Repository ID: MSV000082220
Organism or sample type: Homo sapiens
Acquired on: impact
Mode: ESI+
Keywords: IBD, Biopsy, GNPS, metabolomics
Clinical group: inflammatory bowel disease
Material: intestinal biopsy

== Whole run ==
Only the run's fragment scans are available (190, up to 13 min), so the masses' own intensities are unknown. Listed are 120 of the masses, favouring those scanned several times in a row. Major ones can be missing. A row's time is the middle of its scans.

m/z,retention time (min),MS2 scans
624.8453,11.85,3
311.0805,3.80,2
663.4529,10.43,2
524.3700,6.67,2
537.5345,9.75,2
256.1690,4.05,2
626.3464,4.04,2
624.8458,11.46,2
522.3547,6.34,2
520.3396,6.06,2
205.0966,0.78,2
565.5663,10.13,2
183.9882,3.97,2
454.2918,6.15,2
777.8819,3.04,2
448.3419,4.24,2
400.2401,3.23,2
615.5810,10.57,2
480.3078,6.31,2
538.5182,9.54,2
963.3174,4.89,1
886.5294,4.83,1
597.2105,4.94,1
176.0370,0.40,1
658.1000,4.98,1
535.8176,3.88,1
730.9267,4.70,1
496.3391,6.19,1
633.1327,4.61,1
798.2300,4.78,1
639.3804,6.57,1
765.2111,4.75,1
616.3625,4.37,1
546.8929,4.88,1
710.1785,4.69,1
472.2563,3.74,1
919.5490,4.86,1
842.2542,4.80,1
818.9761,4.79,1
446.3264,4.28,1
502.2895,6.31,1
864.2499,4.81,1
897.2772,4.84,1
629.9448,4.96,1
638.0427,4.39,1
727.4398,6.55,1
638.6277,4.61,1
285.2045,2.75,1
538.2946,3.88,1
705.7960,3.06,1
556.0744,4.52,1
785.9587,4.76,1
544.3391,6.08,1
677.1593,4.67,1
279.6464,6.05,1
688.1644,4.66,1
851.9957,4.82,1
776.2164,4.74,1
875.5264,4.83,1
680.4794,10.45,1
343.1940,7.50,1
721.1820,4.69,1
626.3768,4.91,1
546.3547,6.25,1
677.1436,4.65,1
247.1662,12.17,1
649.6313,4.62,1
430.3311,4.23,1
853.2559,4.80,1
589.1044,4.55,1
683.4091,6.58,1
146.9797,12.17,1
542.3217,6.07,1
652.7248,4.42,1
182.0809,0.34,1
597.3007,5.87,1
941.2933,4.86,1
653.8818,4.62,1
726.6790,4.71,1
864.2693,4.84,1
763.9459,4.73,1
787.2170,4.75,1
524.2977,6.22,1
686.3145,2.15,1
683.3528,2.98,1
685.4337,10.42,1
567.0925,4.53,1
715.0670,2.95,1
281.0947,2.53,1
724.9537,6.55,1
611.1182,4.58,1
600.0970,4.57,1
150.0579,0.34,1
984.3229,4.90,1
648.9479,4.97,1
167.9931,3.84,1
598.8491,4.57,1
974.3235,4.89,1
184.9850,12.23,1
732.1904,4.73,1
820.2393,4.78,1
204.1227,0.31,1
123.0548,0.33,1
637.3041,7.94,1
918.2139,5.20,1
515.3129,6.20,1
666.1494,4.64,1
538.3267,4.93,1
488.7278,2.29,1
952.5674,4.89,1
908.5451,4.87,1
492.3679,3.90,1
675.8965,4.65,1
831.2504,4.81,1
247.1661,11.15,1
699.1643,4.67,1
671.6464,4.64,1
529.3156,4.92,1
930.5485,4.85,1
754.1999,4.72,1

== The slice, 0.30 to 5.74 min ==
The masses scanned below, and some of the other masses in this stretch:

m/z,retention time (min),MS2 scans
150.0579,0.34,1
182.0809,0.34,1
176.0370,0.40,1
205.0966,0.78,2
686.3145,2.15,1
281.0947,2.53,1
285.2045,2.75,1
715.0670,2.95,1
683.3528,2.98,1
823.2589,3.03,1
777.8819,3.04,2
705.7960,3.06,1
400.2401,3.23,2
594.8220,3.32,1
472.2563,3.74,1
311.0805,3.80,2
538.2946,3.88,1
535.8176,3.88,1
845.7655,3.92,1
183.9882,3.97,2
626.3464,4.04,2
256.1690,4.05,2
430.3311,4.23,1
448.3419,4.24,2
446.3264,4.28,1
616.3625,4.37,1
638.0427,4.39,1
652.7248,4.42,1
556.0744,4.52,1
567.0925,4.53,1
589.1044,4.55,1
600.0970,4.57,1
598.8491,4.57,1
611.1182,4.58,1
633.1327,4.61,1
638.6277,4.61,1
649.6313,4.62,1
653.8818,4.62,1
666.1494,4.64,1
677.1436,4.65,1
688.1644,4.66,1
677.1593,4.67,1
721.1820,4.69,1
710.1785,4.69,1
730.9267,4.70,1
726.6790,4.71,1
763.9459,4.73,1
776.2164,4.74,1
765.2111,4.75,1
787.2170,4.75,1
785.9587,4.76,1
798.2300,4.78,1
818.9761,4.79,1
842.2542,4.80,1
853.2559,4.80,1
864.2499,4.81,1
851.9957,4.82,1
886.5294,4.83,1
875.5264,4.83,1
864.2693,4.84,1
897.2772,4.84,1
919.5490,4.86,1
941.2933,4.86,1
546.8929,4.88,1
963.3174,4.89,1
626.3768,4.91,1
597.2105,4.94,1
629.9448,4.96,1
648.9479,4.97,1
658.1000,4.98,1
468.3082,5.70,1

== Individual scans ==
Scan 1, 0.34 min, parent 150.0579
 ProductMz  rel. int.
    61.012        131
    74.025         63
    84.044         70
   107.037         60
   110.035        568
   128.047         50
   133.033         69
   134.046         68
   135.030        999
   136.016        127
Composition C5H12NO2S+; not identified further. Much of the strong signal is not assigned to this ion.

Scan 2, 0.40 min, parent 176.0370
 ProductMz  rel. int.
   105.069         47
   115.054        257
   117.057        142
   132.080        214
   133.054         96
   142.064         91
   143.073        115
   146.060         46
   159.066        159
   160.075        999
Composition C6H10NO3S+; not identified further. This scan alone may not settle the call. Much of the strong signal is not assigned to this ion.

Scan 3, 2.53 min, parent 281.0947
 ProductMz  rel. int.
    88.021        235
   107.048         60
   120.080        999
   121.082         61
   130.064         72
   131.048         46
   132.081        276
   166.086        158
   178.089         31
[M+H]+ of C13H16N2O3S; probably 3-phenyl-2-(1,3-thiazolidine-4-carbonylamino)propanoic acid, O=C(O)C(Cc1ccccc1)NC(=O)C1CSCN1 or a near isomer. (p = 0.72). Class: Carboxylic acids and derivatives.
Peak assignments: 132.081 C9H10N+ (C4H7NO3S lost); 131.048 C9H7O+ (C4H10N2O2S lost); 120.080 C8H10N+ (C5H7NO3S lost); 107.048 C7H7O+ (C6H10N2O2S lost); 88.021 C3H6NS+ (C10H11NO3 lost)

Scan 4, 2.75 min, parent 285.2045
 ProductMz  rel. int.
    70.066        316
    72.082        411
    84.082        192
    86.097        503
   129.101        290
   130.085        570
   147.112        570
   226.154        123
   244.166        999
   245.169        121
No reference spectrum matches. No formula scored well. By mass alone: 86.097 C5H12N+, 84.082 C5H10N+. Often a marker: 86.097 (leucine or isoleucine immonium), 84.082 (lysine or pipecolate immonium); isomers are possible.

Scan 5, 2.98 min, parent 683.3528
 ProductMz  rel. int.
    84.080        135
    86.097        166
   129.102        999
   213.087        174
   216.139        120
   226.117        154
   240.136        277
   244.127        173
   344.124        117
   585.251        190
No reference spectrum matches. No formula scored well. By mass alone: 86.097 C5H12N+, 84.080 C5H10N+. Often a marker: 86.097 (leucine or isoleucine immonium); isomers are possible.

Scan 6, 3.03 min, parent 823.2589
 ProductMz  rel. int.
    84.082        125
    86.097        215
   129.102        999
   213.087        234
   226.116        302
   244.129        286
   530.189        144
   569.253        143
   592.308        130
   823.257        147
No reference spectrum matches. No formula scored well. By mass alone: 86.097 C5H12N+. Often a marker: 86.097 (leucine or isoleucine immonium); isomers are possible.

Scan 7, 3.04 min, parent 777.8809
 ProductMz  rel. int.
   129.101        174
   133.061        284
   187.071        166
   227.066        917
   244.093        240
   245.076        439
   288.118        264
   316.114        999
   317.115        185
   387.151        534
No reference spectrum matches. No formula scored well.

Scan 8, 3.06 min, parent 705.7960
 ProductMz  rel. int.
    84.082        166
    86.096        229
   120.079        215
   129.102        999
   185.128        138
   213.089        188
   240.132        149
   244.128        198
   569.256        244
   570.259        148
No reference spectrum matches. No formula scored well. By mass alone: 86.096 C5H12N+. Often a marker: 86.096 (leucine or isoleucine immonium); isomers are possible.

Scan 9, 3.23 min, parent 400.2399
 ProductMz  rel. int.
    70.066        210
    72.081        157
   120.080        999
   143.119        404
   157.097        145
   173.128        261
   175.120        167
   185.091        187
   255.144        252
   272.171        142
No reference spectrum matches. No formula scored well. By mass alone: 157.097 C7H13N2O2+, 120.080 C8H10N+, 72.081 C4H10N+, 70.066 C4H8N+. Often a marker: 120.080 (phenylalanine immonium), 70.066 (proline immonium); isomers are possible.

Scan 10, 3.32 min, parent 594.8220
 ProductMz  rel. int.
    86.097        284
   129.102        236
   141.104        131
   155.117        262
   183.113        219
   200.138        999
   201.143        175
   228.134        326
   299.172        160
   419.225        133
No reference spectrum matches. No formula scored well. By mass alone: 86.097 C5H12N+. Often a marker: 86.097 (leucine or isoleucine immonium); isomers are possible.

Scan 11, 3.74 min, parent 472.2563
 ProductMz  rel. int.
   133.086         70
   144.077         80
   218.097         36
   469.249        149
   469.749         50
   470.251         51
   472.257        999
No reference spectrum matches. No formula scored well.

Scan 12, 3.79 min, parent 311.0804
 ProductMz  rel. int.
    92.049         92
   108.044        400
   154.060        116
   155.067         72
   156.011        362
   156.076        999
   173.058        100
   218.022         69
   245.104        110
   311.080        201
[M+H]+ of C12H14N4O4S, probably Sulfadimethoxine, COc1cc(NS(=O)(=O)c2ccc(N)cc2)nc(OC)n1. (p = 0.79). Class: Benzene and substituted derivatives.
Peak assignments: 311.080 precursor; 245.104 C12H13N4O2+ (H2O2S lost); 218.022 C6H8N3O4S+ (C6H7N lost); 156.076 C6H10N3O2+ (C6H5NO2S lost); 156.011 C6H6NO2S+ (C6H9N3O2 lost); 108.044 C6H6NO+; 92.049 C6H6N+
Chance of each structure for C12H14N4O4S [M+H]+: 0.79 Sulfadimethoxine, COc1cc(NS(=O)(=O)c2ccc(N)cc2)nc(OC)n1; 0.09 sulphamoprine, COc1cc(OC)nc(NS(=O)(=O)c2ccc(N)cc2)n1; 0.05 Sulfadoxine, COc1ncnc(NS(=O)(=O)c2ccc(N)cc2)c1OC; 0.07 other

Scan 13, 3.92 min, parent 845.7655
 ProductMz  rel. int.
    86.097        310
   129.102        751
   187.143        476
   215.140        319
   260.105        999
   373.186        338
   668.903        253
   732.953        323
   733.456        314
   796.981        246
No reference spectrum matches. No formula scored well. By mass alone: 129.102 C6H13N2O+, 86.097 C5H12N+. Often a marker: 86.097 (leucine or isoleucine immonium); isomers are possible.

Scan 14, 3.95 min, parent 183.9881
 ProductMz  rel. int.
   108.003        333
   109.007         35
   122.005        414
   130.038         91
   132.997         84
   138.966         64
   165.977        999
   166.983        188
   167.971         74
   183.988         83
Best ion formula, uncertain: C7H6NOS2+. This spectrum alone may not be enough to confirm it. (p = 0.83).
Peak assignments: 183.988 precursor; 165.977 C7H4NS2+ (H2O lost); 122.005 C6H4NS+ (CH2OS lost); 108.003 C6H4S+•
Chance of each structure for C7H5NOS2 [M+H]+: 0.42 2-hydroxysulfanyl-1,3-benzothiazole, OSc1nc2ccccc2s1; 0.58 other

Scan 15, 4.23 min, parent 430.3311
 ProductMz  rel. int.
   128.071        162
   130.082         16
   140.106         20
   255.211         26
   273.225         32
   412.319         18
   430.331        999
Composition C27H44NO3+; not identified further. This ion alone may not settle the call. (p = 0.97).
Peak assignments: 430.331 precursor; 412.319 C27H42NO2+ (H2O lost); 255.211 C19H27+ (C8H17NO3 lost); 140.106 C8H14NO+; 128.071 C6H10NO2+

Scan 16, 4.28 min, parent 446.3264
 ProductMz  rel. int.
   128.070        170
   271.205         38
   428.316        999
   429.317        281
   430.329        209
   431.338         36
Composition C27H44NO4+; not identified further. (p = 1.00).
Peak assignments: 428.316 C27H42NO3+ (H2O lost); 128.070 C6H10NO2+

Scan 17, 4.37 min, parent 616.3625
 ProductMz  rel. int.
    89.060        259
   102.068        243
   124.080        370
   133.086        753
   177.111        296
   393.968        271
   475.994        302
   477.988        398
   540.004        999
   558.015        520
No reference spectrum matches. No formula scored well. By mass alone: 89.060 C4H9O2+. Often a marker: 89.060 (polyethylene glycol unit); isomers are possible.

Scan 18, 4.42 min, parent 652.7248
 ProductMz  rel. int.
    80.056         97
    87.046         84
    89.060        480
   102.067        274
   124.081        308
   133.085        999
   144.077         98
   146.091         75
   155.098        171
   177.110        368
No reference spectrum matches. No formula scored well. By mass alone: 89.060 C4H9O2+. Often a marker: 89.060 (polyethylene glycol unit); isomers are possible.

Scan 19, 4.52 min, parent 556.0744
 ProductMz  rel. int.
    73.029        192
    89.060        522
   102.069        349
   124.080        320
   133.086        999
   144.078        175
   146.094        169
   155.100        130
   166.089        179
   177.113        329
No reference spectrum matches. No formula scored well. By mass alone: 89.060 C4H9O2+, 73.029 C3H5O2+. Often a marker: 89.060 (polyethylene glycol unit); isomers are possible.

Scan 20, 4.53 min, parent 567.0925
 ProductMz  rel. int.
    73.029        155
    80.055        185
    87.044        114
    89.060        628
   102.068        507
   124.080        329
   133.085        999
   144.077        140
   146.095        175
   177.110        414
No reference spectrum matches. No formula scored well. By mass alone: 89.060 C4H9O2+, 87.044 C4H7O2+. Often a marker: 89.060 (polyethylene glycol unit); isomers are possible.

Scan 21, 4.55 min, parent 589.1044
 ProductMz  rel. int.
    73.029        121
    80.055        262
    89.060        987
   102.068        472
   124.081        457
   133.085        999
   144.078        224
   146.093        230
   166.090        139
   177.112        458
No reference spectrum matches. No formula scored well. By mass alone: 89.060 C4H9O2+, 73.029 C3H5O2+. Often a marker: 89.060 (polyethylene glycol unit); isomers are possible.

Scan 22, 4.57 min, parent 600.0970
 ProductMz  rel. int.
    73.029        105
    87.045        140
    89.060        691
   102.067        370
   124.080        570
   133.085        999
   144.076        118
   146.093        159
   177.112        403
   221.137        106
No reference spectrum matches. No formula scored well. By mass alone: 89.060 C4H9O2+, 87.045 C4H7O2+, 73.029 C3H5O2+. Often a marker: 89.060 (polyethylene glycol unit); isomers are possible.

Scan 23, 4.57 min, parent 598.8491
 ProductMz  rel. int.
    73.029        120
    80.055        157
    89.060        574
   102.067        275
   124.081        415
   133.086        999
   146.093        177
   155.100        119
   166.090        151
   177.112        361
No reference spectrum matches. No formula scored well. By mass alone: 89.060 C4H9O2+, 73.029 C3H5O2+. Often a marker: 89.060 (polyethylene glycol unit); isomers are possible.

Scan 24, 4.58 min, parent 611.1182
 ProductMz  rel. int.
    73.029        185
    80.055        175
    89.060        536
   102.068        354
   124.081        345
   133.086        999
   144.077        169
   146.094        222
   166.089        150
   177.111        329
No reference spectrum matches. No formula scored well. By mass alone: 89.060 C4H9O2+, 73.029 C3H5O2+. Often a marker: 89.060 (polyethylene glycol unit); isomers are possible.

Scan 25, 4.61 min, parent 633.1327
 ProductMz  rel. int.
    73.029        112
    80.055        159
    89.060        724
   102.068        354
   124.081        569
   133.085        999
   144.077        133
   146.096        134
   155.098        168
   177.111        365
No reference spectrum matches. No formula scored well. By mass alone: 146.096 C10H12N+, 89.060 C4H9O2+. Often a marker: 89.060 (polyethylene glycol unit); isomers are possible.

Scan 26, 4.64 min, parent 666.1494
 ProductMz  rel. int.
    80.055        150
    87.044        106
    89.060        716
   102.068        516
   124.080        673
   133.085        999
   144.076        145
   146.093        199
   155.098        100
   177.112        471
Best formula C25H22F3N9O10 as [M+H]+; not identified further.
Peak assignments: 146.093 C5H12N3O2+; 89.060 C4H9O2+; 87.044 C4H7O2+

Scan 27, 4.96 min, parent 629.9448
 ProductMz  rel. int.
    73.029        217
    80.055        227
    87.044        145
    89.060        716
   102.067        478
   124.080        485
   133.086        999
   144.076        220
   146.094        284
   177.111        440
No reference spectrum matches. No formula scored well. By mass alone: 89.060 C4H9O2+, 87.044 C4H7O2+, 73.029 C3H5O2+. Often a marker: 89.060 (polyethylene glycol unit); isomers are possible.

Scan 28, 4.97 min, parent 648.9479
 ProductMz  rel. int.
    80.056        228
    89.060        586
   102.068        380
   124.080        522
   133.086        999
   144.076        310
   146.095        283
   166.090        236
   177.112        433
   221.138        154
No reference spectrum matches. No formula scored well. By mass alone: 89.060 C4H9O2+. Often a marker: 89.060 (polyethylene glycol unit); isomers are possible.

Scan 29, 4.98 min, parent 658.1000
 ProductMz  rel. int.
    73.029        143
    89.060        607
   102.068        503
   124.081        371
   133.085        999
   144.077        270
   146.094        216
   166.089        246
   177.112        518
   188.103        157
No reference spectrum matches. No formula scored well. By mass alone: 89.060 C4H9O2+, 73.029 C3H5O2+. Often a marker: 89.060 (polyethylene glycol unit); isomers are possible.

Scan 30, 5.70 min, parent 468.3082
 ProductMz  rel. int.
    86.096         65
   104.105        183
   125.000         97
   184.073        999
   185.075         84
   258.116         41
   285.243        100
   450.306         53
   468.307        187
Composition C22H47NO7P+; not identified further. (p = 1.00). Class: Glycerophospholipids.
Peak assignments: 468.307 precursor; 285.243 C17H33O3+ (C5H14NO4P lost); 184.073 C5H15NO4P+; 125.000 C2H6O4P+; 86.096 C5H12N+

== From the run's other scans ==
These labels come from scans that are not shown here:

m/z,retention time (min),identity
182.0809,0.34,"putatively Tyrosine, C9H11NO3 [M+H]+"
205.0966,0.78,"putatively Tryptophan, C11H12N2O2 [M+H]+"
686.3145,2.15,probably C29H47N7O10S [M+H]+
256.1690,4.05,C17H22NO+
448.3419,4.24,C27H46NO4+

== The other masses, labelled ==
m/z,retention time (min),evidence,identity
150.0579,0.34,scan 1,probably C5H12NO2S+ (the spectrum may be mixed)
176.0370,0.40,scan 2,probably C6H10NO3S+ (the spectrum may be mixed)
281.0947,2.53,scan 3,"likely 3-phenyl-2-(1,3-thiazolidine-4-carbonylamino)propanoic acid or an isomer, C13H16N2O3S [M+H]+"
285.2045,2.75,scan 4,unlabelled
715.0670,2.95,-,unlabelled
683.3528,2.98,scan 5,unlabelled
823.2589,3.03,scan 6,unlabelled
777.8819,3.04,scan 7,unlabelled
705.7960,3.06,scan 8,unlabelled
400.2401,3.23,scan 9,unlabelled
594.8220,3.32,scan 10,unlabelled
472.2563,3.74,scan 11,unlabelled
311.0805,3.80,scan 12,"likely Sulfadimethoxine, C12H14N4O4S [M+H]+, often an added standard"
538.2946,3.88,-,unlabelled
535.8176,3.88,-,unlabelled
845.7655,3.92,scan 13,unlabelled
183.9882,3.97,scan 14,tentatively C7H6NOS2+
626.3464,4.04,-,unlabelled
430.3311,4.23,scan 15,probably C27H44NO3+
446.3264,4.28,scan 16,C27H44NO4+
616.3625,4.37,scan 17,unlabelled
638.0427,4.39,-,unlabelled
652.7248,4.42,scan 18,unlabelled
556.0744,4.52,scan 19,unlabelled
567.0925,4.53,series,"likely a PEG-type polymer or detergent, in a series 44.026 Da apart in neutral mass"
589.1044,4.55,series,"likely a PEG-type polymer or detergent, in a series 44.026 Da apart in neutral mass"
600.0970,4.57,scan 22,unlabelled
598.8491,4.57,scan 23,unlabelled
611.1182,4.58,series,"likely a PEG-type polymer or detergent, in a series 44.026 Da apart in neutral mass"
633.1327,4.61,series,"likely a PEG-type polymer or detergent, in a series 44.026 Da apart in neutral mass"
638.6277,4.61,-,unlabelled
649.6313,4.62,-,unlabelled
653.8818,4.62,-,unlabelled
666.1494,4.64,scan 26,probably C25H22F3N9O10 [M+H]+
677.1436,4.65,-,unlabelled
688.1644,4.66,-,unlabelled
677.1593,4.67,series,"likely a PEG-type polymer or detergent, in a series 44.026 Da apart in neutral mass"
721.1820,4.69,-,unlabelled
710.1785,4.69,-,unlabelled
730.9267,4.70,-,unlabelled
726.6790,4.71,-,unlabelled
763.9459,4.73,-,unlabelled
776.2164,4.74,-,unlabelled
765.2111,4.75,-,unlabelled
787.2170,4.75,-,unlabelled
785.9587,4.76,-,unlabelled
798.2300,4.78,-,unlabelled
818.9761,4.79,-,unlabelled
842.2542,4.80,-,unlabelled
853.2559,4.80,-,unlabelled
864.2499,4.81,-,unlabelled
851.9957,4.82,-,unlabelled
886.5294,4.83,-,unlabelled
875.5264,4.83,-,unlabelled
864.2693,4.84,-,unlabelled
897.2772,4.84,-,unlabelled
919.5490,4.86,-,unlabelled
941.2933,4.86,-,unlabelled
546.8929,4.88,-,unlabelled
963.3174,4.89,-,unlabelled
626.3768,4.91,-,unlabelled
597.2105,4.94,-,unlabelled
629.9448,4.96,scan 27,unlabelled
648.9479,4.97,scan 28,unlabelled
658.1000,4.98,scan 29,unlabelled
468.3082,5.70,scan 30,C22H47NO7P+